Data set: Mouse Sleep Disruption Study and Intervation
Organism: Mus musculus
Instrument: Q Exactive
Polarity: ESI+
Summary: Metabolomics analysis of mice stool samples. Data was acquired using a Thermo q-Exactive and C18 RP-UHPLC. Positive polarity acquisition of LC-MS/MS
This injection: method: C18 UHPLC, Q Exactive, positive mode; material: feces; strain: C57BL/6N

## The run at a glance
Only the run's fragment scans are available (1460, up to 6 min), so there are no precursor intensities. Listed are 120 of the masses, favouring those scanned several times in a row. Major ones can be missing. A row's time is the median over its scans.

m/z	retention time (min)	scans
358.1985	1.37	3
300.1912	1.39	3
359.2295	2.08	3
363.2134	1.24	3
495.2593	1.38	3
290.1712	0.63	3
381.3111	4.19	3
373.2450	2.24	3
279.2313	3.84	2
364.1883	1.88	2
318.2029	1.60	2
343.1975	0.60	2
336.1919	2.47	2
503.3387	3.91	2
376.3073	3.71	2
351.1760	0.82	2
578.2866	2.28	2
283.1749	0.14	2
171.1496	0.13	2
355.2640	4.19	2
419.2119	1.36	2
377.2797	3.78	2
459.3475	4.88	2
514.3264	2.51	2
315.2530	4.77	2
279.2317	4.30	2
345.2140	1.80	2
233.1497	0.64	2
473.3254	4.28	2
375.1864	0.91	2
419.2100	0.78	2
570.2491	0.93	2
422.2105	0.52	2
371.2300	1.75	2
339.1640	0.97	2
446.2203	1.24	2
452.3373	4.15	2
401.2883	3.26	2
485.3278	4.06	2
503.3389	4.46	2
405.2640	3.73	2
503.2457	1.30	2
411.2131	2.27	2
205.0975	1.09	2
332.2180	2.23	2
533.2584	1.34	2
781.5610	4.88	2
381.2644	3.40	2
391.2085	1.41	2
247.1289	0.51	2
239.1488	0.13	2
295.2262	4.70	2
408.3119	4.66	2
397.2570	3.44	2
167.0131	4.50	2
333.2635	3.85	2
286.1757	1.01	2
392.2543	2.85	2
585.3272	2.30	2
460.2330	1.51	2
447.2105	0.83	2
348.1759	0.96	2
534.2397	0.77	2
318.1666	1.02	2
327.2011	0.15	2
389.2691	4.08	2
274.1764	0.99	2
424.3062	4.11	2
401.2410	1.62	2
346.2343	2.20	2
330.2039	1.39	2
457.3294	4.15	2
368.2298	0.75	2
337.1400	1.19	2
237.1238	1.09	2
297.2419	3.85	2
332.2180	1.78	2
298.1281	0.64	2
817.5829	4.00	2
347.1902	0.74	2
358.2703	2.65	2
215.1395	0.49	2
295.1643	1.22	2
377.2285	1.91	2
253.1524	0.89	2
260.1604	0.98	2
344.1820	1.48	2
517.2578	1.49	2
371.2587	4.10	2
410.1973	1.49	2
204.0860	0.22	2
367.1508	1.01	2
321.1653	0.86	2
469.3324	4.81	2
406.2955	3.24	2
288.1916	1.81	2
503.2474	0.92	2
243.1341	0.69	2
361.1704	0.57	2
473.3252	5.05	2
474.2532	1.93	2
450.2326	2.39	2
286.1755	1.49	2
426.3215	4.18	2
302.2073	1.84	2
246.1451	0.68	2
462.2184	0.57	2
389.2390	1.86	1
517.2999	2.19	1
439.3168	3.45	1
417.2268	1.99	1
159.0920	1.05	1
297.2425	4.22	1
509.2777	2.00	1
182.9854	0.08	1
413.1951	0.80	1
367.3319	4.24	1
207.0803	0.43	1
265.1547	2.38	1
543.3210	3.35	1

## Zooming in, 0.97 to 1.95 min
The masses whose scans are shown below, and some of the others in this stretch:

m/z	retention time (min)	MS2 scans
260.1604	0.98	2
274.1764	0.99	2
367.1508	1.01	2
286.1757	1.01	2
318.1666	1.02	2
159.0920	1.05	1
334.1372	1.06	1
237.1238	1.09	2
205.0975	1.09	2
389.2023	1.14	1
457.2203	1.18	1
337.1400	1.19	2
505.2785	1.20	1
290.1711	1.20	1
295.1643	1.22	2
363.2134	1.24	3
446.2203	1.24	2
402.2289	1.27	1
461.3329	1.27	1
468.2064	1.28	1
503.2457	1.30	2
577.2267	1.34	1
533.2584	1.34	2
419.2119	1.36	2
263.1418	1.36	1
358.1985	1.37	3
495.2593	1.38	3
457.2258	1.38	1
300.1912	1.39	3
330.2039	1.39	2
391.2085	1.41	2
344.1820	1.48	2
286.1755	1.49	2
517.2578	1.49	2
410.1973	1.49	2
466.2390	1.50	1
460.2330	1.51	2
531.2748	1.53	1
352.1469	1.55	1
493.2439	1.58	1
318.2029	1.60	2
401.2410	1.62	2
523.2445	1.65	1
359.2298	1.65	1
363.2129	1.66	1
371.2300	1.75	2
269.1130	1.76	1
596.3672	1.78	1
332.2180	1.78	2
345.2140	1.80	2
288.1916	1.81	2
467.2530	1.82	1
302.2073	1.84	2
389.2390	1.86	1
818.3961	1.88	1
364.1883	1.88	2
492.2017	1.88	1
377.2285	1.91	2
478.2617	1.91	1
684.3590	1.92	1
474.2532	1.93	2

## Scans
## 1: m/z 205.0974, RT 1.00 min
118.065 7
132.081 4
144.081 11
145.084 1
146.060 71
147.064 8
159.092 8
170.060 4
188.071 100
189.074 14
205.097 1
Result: C11H12N2O2, seen as [M+H]+. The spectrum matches Tryptophan, NC(Cc1c[nH]c2ccccc12)C(=O)O (MSI level 2). The spectrum does not separate it from O=C(O)CNCc1c[nH]c2ccccc12.
Peak assignments: m/z 118.065 C8H8N+ (loss of C3H5NO2); m/z 132.081 C9H10N+ (loss of C2H3NO2); m/z 144.081 C10H10N+ (loss of CH3NO2); m/z 146.060 C9H8NO+ (loss of C2H5NO); m/z 159.092 C10H11N2+ (loss of CH2O2); m/z 170.060 C11H8NO+ (loss of H2O + NH3); m/z 188.071 C11H10NO2+ (loss of NH3); m/z 205.097 C11H13N2O2+ (precursor)

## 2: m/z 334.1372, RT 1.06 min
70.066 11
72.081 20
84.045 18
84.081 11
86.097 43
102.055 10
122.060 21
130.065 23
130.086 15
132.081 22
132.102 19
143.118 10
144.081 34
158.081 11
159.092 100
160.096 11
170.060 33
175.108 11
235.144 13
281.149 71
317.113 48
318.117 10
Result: Low-mass fragments fit 159.092 C10H11N2+, 144.081 C10H10N+, 132.081 C9H10N+, 130.065 C9H8N+, 102.055 C4H8NO2+, 86.097 C5H12N+, 84.081 C5H10N+, 84.045 C4H6NO+, 72.081 C4H10N+, 70.066 C4H8N+.

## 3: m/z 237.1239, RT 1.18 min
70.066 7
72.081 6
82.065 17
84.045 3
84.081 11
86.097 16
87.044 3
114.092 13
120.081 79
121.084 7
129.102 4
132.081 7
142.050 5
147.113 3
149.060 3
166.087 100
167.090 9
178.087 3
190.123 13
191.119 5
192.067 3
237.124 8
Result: The ion is C12H17N2O3+. Estimated probability 1.00.
Peak assignments: m/z 70.066 C4H8N+; m/z 72.081 C4H10N+; m/z 82.065 C5H8N+; m/z 84.081 C5H10N+; m/z 86.097 C5H12N+; m/z 114.092 C6H12NO+; m/z 129.102 C6H13N2O+; m/z 132.081 C9H10N+; m/z 142.050 C6H8NO3+ (loss of C6H9N); m/z 166.087 C9H12NO2+ (loss of C3H5NO); m/z 191.119 C11H15N2O+ (loss of CH2O2); m/z 237.124 C12H17N2O3+ (precursor)

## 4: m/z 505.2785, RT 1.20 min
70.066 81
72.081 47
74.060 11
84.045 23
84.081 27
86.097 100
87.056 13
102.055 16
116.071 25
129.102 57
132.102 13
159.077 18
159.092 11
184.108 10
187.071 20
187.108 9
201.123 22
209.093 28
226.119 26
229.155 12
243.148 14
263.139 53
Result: Low-mass fragments fit 159.092 C10H11N2+, 116.071 C5H10NO2+, 102.055 C4H8NO2+, 87.056 C3H7N2O+, 86.097 C5H12N+, 84.081 C5H10N+, 84.045 C4H6NO+, 74.060 C3H8NO+, 72.081 C4H10N+, 70.066 C4H8N+.

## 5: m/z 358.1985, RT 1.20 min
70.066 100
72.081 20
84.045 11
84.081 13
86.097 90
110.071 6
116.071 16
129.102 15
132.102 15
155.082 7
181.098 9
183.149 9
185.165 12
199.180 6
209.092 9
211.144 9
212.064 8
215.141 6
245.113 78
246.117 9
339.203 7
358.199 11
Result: C16H28N3O6+; most likely C16H27N3O6 as [M+H]+. No structure assigned. Estimated probability 0.94. Class: Carboxylic acids and derivatives.
Possible structures for C16H27N3O6 [M+H]+ (probability): 0.12 Pro-Glu-Ile, CCC(C)C(NC(=O)C(CCC(=O)O)NC(=O)C1CCCN1)C(=O)O; 0.03 Glu-Ile-Pro, CCC(C)C(NC(=O)C(N)CCC(=O)O)C(=O)N1CCCC1C(=O)O; 0.85 none of these
Peak assignments: m/z 70.066 C4H8N+; m/z 72.081 C4H10N+; m/z 84.045 C4H6NO+; m/z 84.081 C5H10N+; m/z 86.097 C5H12N+; m/z 110.071 C5H8N3+; m/z 116.071 C5H10NO2+; m/z 129.102 C6H13N2O+; m/z 132.102 C6H14NO2+; m/z 155.082 C7H11N2O2+; m/z 181.098 C9H13N2O2+; m/z 183.149 C10H19N2O+; m/z 185.165 C10H21N2O+; m/z 199.180 C11H23N2O+; m/z 209.092 C10H13N2O3+; m/z 211.144 C11H19N2O2+; m/z 245.113 C10H17N2O5+; m/z 358.199 C16H28N3O6+ (precursor)

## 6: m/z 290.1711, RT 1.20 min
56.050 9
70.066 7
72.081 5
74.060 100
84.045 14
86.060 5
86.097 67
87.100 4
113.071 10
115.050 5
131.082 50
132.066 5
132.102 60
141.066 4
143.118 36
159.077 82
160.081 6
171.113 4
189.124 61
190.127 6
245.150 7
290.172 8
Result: C12H24N3O5+; most likely C12H23N3O5 as [M+H]+. No structure assigned. Estimated probability 1.00. Class: Carboxylic acids and derivatives.
Possible structures for C12H23N3O5 [M+H]+ (probability): 0.29 Thr-Gly-Leu, CC(C)CC(NC(=O)CNC(=O)C(N)C(C)O)C(=O)O; 0.13 Thr-Gly-Ile, CCC(C)C(NC(=O)CNC(=O)C(N)C(C)O)C(=O)O; 0.58 none of these
Peak assignments: m/z 56.050 C3H6N+; m/z 70.066 C4H8N+; m/z 72.081 C4H10N+; m/z 74.060 C3H8NO+; m/z 84.045 C4H6NO+; m/z 86.060 C4H8NO+; m/z 86.097 C5H12N+; m/z 113.071 C5H9N2O+; m/z 115.050 C4H7N2O2+; m/z 131.082 C5H11N2O2+; m/z 132.066 C5H10NO3+; m/z 132.102 C6H14NO2+; m/z 143.118 C7H15N2O+; m/z 159.077 C6H11N2O3+; m/z 171.113 C8H15N2O2+; m/z 189.124 C8H17N2O3+; m/z 245.150 C11H21N2O4+ (loss of CH3NO); m/z 290.172 C12H24N3O5+ (precursor)

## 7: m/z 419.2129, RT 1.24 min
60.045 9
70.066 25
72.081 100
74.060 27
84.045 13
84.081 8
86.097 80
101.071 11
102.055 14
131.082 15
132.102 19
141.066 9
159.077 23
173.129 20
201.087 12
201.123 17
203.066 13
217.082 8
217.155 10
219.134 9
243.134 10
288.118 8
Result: C17H31N4O8+; most likely C17H30N4O8 as [M+H]+. No structure assigned. Estimated probability 0.93.
Peak assignments: m/z 60.045 C2H6NO+; m/z 70.066 C4H8N+; m/z 72.081 C4H10N+; m/z 74.060 C3H8NO+; m/z 84.045 C4H6NO+; m/z 84.081 C5H10N+; m/z 86.097 C5H12N+; m/z 101.071 C4H9N2O+; m/z 102.055 C4H8NO2+; m/z 131.082 C5H11N2O2+; m/z 132.102 C6H14NO2+; m/z 141.066 C6H9N2O2+; m/z 159.077 C6H11N2O3+; m/z 173.129 C8H17N2O2+; m/z 201.087 C8H13N2O4+; m/z 201.123 C9H17N2O3+; m/z 203.066 C7H11N2O5+; m/z 217.082 C8H13N2O5+; m/z 217.155 C10H21N2O3+; m/z 219.134 C9H19N2O4+; m/z 243.134 C11H19N2O4+; m/z 288.118 C11H18N3O6+

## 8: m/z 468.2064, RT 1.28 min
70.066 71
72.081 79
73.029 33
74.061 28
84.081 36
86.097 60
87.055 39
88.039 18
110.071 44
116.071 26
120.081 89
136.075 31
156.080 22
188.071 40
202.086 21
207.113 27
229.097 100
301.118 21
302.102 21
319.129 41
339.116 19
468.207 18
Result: Tentative composition C20H30N5O8+. Estimated probability 0.52.
Peak assignments: m/z 70.066 C4H8N+; m/z 72.081 C4H10N+; m/z 73.029 C3H5O2+; m/z 74.061 C3H8NO+; m/z 84.081 C5H10N+; m/z 86.097 C5H12N+; m/z 87.055 C3H7N2O+; m/z 88.039 C3H6NO2+; m/z 110.071 C5H8N3+; m/z 116.071 C5H10NO2+; m/z 136.075 C8H10NO+; m/z 188.071 C11H10NO2+; m/z 207.113 C11H15N2O2+; m/z 229.097 C13H13N2O2+; m/z 301.118 C16H17N2O4+; m/z 302.102 C16H16NO5+; m/z 319.129 C16H19N2O5+; m/z 339.116 C13H17N5O6+•; m/z 468.207 C20H30N5O8+ (precursor)

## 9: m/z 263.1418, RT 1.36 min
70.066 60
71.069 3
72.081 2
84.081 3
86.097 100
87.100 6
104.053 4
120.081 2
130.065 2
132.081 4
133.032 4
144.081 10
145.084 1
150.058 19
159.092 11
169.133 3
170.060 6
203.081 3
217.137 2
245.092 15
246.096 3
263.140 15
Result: The ion is C11H23N2O3S+. Estimated probability 1.00. Class: Carboxylic acids and derivatives.
Peak assignments: m/z 70.066 C4H8N+; m/z 86.097 C5H12N+; m/z 132.081 C9H10N+; m/z 144.081 C10H10N+; m/z 150.058 C5H12NO2S+; m/z 159.092 C10H11N2+; m/z 263.140 C11H23N2O3S+ (precursor)

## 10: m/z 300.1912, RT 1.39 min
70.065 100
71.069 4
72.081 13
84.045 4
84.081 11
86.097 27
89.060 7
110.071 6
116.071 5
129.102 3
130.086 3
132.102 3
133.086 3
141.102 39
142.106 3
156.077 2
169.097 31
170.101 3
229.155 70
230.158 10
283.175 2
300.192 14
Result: Level 3: related to the [M+H]+ ion of diprotin A, CCC(C)C(N)C(=O)N1CCCC1C(=O)NC(C(=O)O)C(C)CC, with -C3H6 (-42.0470 Da). Formula C14H25N3O4, [M+H]+. The link is tentative.
Peak assignments: m/z 70.065 C4H8N+; m/z 72.081 C4H10N+; m/z 84.045 C4H6NO+; m/z 84.081 C5H10N+; m/z 86.097 C5H12N+; m/z 116.071 C5H10NO2+; m/z 129.102 C6H13N2O+; m/z 132.102 C6H14NO2+; m/z 141.102 C7H13N2O+; m/z 169.097 C8H13N2O2+; m/z 229.155 C11H21N2O3+ (loss of C3H5NO); m/z 300.192 C14H26N3O4+ (precursor)

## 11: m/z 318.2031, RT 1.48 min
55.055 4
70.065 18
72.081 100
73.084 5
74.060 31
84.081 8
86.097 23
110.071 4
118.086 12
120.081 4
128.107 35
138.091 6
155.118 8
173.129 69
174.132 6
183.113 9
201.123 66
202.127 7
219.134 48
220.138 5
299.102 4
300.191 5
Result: C14H28N3O5+; most likely C14H27N3O5 as [M+H]+. No structure assigned. Estimated probability 1.00.
Possible structures for C14H27N3O5 [M+H]+ (probability): 0.49 Val-Thr-Val, CC(C)C(N)C(=O)NC(C(=O)NC(C(=O)O)C(C)C)C(C)O; 0.51 none of these
Peak assignments: m/z 55.055 C4H7+; m/z 70.065 C4H8N+; m/z 72.081 C4H10N+; m/z 74.060 C3H8NO+; m/z 84.081 C5H10N+; m/z 86.097 C5H12N+; m/z 110.071 C5H8N3+; m/z 118.086 C5H12NO2+; m/z 128.107 C7H14NO+; m/z 138.091 C8H12NO+; m/z 155.118 C8H15N2O+; m/z 173.129 C8H17N2O2+; m/z 183.113 C9H15N2O2+; m/z 201.123 C9H17N2O3+; m/z 219.134 C9H19N2O4+ (loss of C5H9NO); m/z 300.191 C14H26N3O4+ (loss of H2O)

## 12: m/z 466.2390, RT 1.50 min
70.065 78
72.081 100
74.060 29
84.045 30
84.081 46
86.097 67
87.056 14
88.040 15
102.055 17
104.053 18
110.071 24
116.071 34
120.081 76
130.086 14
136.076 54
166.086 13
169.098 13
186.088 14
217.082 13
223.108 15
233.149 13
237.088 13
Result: Low-mass fragments fit 136.076 C8H10NO+, 116.071 C5H10NO2+, 102.055 C4H8NO2+, 88.040 C3H6NO2+, 87.056 C3H7N2O+, 86.097 C5H12N+, 84.081 C5H10N+, 84.045 C4H6NO+, 74.060 C3H8NO+, 72.081 C4H10N+, 70.065 C4H8N+. Candidate ion formulas, none certain: C19H36N3O10+, score 0.13.

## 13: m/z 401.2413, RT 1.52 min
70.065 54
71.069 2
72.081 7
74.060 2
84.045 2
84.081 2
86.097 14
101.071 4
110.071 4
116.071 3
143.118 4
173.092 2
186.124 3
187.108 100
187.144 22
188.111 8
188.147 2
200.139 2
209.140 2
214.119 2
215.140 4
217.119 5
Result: C18H33N4O6+; most likely C18H32N4O6 as [M+H]+. No structure assigned. Estimated probability 0.98.
Peak assignments: m/z 70.065 C4H8N+; m/z 72.081 C4H10N+; m/z 86.097 C5H12N+; m/z 110.071 C5H8N3+; m/z 143.118 C7H15N2O+; m/z 187.108 C8H15N2O3+; m/z 187.144 C9H19N2O2+; m/z 217.119 C9H17N2O4+

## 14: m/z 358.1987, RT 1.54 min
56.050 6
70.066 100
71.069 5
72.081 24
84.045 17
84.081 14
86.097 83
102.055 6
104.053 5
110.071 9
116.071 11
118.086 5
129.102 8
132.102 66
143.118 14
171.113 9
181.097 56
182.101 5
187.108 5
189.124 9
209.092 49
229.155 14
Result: C16H28N3O6+; most likely C16H27N3O6 as [M+H]+. No structure assigned. Estimated probability 0.96. Class: Carboxylic acids and derivatives.
Possible structures for C16H27N3O6 [M+H]+ (probability): 0.12 Pro-Glu-Ile, CCC(C)C(NC(=O)C(CCC(=O)O)NC(=O)C1CCCN1)C(=O)O; 0.03 Glu-Ile-Pro, CCC(C)C(NC(=O)C(N)CCC(=O)O)C(=O)N1CCCC1C(=O)O; 0.85 none of these
Peak assignments: m/z 56.050 C3H6N+; m/z 70.066 C4H8N+; m/z 72.081 C4H10N+; m/z 84.045 C4H6NO+; m/z 84.081 C5H10N+; m/z 86.097 C5H12N+; m/z 102.055 C4H8NO2+; m/z 110.071 C5H8N3+; m/z 116.071 C5H10NO2+; m/z 118.086 C5H12NO2+; m/z 129.102 C6H13N2O+; m/z 132.102 C6H14NO2+; m/z 143.118 C7H15N2O+; m/z 171.113 C8H15N2O2+; m/z 181.097 C9H13N2O2+; m/z 187.108 C8H15N2O3+; m/z 189.124 C8H17N2O3+; m/z 209.092 C10H13N2O3+; m/z 229.155 C11H21N2O3+

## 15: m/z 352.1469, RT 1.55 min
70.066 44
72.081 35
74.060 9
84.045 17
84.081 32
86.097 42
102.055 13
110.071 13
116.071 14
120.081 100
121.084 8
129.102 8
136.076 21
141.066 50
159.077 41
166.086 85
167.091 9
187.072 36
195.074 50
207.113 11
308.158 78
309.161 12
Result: Losses from the precursor: CO2 to 308.158. Low-mass fragments fit 159.077 C6H11N2O3+, 141.066 C6H9N2O2+, 129.102 C6H13N2O+, 116.071 C5H10NO2+, 102.055 C4H8NO2+, 86.097 C5H12N+, 84.081 C5H10N+, 84.045 C4H6NO+, 74.060 C3H8NO+, 72.081 C4H10N+, 70.066 C4H8N+.

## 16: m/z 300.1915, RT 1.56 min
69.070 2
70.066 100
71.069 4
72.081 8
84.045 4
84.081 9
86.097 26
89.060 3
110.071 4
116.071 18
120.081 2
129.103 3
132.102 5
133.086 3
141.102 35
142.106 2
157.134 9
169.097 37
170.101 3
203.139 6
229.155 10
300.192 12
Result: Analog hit: diprotin A | CCC(C)C(N)C(=O)N1CCCC1C(=O)NC(C(=O)O)C(C)CC | [M+H]+ | delta -42.0470 | -C3H6. Formula C14H25N3O4, [M+H]+. The formula is firmer than the structure.
Peak assignments: m/z 70.066 C4H8N+; m/z 72.081 C4H10N+; m/z 84.045 C4H6NO+; m/z 84.081 C5H10N+; m/z 86.097 C5H12N+; m/z 116.071 C5H10NO2+; m/z 129.103 C6H13N2O+; m/z 132.102 C6H14NO2+; m/z 141.102 C7H13N2O+; m/z 169.097 C8H13N2O2+; m/z 229.155 C11H21N2O3+ (loss of C3H5NO); m/z 300.192 C14H26N3O4+ (precursor)

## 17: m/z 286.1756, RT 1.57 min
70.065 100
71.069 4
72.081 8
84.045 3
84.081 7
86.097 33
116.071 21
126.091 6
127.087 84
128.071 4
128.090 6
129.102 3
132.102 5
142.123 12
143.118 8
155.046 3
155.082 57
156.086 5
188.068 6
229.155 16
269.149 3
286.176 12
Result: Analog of diprotin A (CCC(C)C(N)C(=O)N1CCCC1C(=O)NC(C(=O)O)C(C)CC); mass difference -56.0626, -C4H8. That gives C13H23N3O4 ([M+H]+). The scaffold is a hypothesis.
Peak assignments: m/z 70.065 C4H8N+; m/z 72.081 C4H10N+; m/z 84.045 C4H6NO+; m/z 84.081 C5H10N+; m/z 86.097 C5H12N+; m/z 116.071 C5H10NO2+; m/z 127.087 C6H11N2O+; m/z 129.102 C6H13N2O+; m/z 132.102 C6H14NO2+; m/z 155.082 C7H11N2O2+; m/z 229.155 C11H21N2O3+ (loss of C2H3NO); m/z 286.176 C13H24N3O4+ (precursor)

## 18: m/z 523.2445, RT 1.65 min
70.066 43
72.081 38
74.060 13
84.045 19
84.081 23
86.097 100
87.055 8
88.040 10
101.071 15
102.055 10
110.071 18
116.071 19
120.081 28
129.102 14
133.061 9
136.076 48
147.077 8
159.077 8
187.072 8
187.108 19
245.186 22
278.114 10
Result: Low-mass fragments fit 116.071 C5H10NO2+, 102.055 C4H8NO2+, 101.071 C4H9N2O+, 88.040 C3H6NO2+, 87.055 C3H7N2O+, 86.097 C5H12N+, 84.081 C5H10N+, 84.045 C4H6NO+, 74.060 C3H8NO+, 72.081 C4H10N+, 70.066 C4H8N+. Candidate ion formulas, none certain: C29H35N2O7+, score 0.23.

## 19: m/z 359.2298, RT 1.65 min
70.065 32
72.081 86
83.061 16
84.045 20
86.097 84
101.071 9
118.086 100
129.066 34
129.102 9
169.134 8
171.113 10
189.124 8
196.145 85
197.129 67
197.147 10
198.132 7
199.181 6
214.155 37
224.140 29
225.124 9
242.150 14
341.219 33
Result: C16H31N4O5+; most likely C16H30N4O5 as [M+H]+. No structure assigned. Estimated probability 0.99.
Possible structures for C16H30N4O5 [M+H]+ (probability): 0.12 Gln-Leu-Val, CC(C)CC(NC(=O)C(N)CCC(N)=O)C(=O)NC(C(=O)O)C(C)C; 0.08 Gln-Ile-Val, CCC(C)C(NC(=O)C(N)CCC(N)=O)C(=O)NC(C(=O)O)C(C)C; 0.80 none of these
Peak assignments: m/z 70.065 C4H8N+; m/z 72.081 C4H10N+; m/z 83.061 C4H7N2+; m/z 84.045 C4H6NO+; m/z 86.097 C5H12N+; m/z 101.071 C4H9N2O+; m/z 118.086 C5H12NO2+; m/z 129.066 C5H9N2O2+; m/z 129.102 C6H13N2O+; m/z 169.134 C9H17N2O+; m/z 171.113 C8H15N2O2+; m/z 189.124 C8H17N2O3+; m/z 196.145 C10H18N3O+; m/z 197.129 C10H17N2O2+; m/z 199.181 C11H23N2O+; m/z 214.155 C10H20N3O2+; m/z 224.140 C11H18N3O2+; m/z 225.124 C11H17N2O3+; m/z 242.150 C11H20N3O3+; m/z 341.219 C16H29N4O4+ (loss of H2O)

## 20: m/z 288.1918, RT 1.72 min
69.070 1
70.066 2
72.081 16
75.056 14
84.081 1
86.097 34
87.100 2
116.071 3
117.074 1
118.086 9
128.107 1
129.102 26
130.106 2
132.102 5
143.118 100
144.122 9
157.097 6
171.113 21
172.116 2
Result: C13H26N3O4+; most likely C13H25N3O4 as [M+H]+. No structure assigned. Estimated probability 0.99.
Possible structures for C13H25N3O4 [M+H]+ (probability): 0.23 Gly-Ile-Val, CCC(C)C(NC(=O)CN)C(=O)NC(C(=O)O)C(C)C; 0.07 Gly-Leu-Val, CC(C)CC(NC(=O)CN)C(=O)NC(C(=O)O)C(C)C; 0.70 none of these
Peak assignments: m/z 72.081 C4H10N+; m/z 75.056 C2H7N2O+; m/z 86.097 C5H12N+; m/z 118.086 C5H12NO2+; m/z 129.102 C6H13N2O+; m/z 132.102 C6H14NO2+; m/z 143.118 C7H15N2O+; m/z 157.097 C7H13N2O2+; m/z 171.113 C8H15N2O2+

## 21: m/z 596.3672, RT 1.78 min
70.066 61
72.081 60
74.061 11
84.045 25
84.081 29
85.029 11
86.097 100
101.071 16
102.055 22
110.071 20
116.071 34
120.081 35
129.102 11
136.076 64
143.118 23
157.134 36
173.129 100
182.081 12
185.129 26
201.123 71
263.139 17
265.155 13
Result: Low-mass fragments fit 157.134 C8H17N2O+, 143.118 C7H15N2O+, 116.071 C5H10NO2+, 110.071 C5H8N3+, 102.055 C4H8NO2+, 101.071 C4H9N2O+, 86.097 C5H12N+, 85.029 C4H5O2+, 84.081 C5H10N+, 84.045 C4H6NO+, 74.061 C3H8NO+, 72.081 C4H10N+, 70.066 C4H8N+.

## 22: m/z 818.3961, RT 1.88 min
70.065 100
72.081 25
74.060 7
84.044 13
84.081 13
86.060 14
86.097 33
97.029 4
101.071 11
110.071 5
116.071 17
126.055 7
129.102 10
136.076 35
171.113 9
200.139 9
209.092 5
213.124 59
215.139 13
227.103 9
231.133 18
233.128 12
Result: Low-mass fragments fit 126.055 C6H8NO2+, 116.071 C5H10NO2+, 101.071 C4H9N2O+, 86.097 C5H12N+, 86.060 C4H8NO+, 84.081 C5H10N+, 84.044 C4H6NO+, 74.060 C3H8NO+, 72.081 C4H10N+, 70.065 C4H8N+.

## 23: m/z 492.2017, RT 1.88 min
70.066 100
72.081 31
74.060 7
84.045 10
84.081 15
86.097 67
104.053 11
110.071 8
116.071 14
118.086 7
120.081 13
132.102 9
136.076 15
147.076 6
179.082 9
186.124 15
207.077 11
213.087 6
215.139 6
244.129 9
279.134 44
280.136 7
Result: Low-mass fragments fit 147.076 C5H11N2O3+, 118.086 C5H12NO2+, 116.071 C5H10NO2+, 110.071 C5H8N3+, 86.097 C5H12N+, 84.081 C5H10N+, 84.045 C4H6NO+, 74.060 C3H8NO+, 72.081 C4H10N+, 70.066 C4H8N+.

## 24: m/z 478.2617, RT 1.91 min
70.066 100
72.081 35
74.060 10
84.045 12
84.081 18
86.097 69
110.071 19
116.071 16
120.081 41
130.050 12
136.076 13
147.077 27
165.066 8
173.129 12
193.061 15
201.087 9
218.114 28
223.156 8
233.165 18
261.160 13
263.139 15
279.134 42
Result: Tentative composition C21H37N5NaO6+. This ion alone may not settle the call. Estimated probability 0.71.
Peak assignments: m/z 70.066 C4H8N+; m/z 72.081 C4H10N+; m/z 74.060 C3H8NO+; m/z 84.045 C4H6NO+; m/z 84.081 C5H10N+; m/z 86.097 C5H12N+; m/z 110.071 C5H8N3+; m/z 116.071 C5H10NO2+; m/z 130.050 C5H8NO3+; m/z 136.076 C8H10NO+; m/z 147.077 C5H11N2O3+; m/z 165.066 C8H9N2O2+; m/z 173.129 C8H17N2O2+; m/z 193.061 C9H9N2O3+; m/z 201.087 C8H13N2O4+; m/z 218.114 C8H16N3O4+; m/z 223.156 C11H19N4O+; m/z 233.165 C14H21N2O+; m/z 263.139 C14H19N2O3+; m/z 279.134 C14H19N2O4+

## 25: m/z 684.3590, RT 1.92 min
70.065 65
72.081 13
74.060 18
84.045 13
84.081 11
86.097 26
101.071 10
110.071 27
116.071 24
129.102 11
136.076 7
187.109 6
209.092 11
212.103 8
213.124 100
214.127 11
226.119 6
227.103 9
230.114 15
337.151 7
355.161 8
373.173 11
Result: C30H50N7O11+; most likely C30H49N7O11 as [M+H]+. No structure assigned. Estimated probability 0.89.
Possible structures for C30H49N7O11 [M+H]+ (probability): 0.20 CC(=O)NC(C(=O)NC(C(=O)NC(CCC(N)=O)C(=O)NC(C(=O)N1CCCC1C(=O)N1CCCC1C(=O)O)C(C)C)C(C)O)C(C)O (in silico); 0.80 none of these
Peak assignments: m/z 70.065 C4H8N+; m/z 72.081 C4H10N+; m/z 74.060 C3H8NO+; m/z 84.045 C4H6NO+; m/z 84.081 C5H10N+; m/z 86.097 C5H12N+; m/z 101.071 C4H9N2O+; m/z 110.071 C5H8N3+; m/z 116.071 C5H10NO2+; m/z 129.102 C6H13N2O+; m/z 136.076 C8H10NO+; m/z 187.109 C8H15N2O3+; m/z 209.092 C10H13N2O3+; m/z 212.103 C9H14N3O3+; m/z 213.124 C10H17N2O3+; m/z 226.119 C10H16N3O3+; m/z 230.114 C9H16N3O4+

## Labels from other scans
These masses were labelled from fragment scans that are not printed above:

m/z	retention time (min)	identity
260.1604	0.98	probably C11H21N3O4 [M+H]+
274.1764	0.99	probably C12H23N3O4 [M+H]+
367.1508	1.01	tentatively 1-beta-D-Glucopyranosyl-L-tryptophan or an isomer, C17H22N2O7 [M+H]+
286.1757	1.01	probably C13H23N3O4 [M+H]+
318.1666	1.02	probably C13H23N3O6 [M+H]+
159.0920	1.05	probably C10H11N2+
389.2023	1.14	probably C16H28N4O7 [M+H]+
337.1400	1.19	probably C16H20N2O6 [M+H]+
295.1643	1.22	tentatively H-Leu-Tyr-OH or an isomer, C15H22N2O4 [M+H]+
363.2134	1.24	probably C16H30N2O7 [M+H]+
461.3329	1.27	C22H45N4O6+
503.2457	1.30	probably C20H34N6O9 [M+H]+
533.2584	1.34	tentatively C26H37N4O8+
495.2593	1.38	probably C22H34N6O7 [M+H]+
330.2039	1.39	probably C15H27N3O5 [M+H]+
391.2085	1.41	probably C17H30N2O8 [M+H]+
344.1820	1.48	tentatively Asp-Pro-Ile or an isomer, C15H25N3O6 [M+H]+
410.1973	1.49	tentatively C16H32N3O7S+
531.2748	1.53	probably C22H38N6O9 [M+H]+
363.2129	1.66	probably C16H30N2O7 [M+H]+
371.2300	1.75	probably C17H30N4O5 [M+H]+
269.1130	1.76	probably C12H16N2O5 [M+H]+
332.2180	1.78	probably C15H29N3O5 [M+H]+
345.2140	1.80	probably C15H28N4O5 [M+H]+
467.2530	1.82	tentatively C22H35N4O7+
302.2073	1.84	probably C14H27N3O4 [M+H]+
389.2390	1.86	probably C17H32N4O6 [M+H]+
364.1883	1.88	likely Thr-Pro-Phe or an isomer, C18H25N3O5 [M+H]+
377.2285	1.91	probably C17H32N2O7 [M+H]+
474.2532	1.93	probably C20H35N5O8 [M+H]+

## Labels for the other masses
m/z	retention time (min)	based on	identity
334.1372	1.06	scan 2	unassigned
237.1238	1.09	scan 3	C12H17N2O3+
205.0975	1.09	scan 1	putatively Tryptophan or an isomer, C11H12N2O2 [M+H]+
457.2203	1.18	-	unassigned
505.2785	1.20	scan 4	unassigned
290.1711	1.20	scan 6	probably C12H23N3O5 [M+H]+
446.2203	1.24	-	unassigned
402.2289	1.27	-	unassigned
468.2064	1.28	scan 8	tentatively C20H30N5O8+
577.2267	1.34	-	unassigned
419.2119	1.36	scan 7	probably C17H30N4O8 [M+H]+
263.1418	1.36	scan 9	C11H23N2O3S+
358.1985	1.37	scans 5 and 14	probably C16H27N3O6 [M+H]+
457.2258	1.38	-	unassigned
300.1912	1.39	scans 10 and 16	probably C14H25N3O4 [M+H]+
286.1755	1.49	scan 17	probably C13H23N3O4 [M+H]+
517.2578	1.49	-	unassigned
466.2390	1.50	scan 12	unassigned
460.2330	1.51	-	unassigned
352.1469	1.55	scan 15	unassigned
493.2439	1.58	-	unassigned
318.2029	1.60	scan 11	probably C14H27N3O5 [M+H]+
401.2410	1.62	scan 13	probably C18H32N4O6 [M+H]+
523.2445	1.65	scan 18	unassigned
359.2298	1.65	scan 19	probably C16H30N4O5 [M+H]+
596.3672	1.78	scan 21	unassigned
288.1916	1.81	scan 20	probably C13H25N3O4 [M+H]+
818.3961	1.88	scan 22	unassigned
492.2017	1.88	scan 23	unassigned
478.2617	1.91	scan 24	tentatively C21H37N5NaO6+
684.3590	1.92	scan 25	probably C30H49N7O11 [M+H]+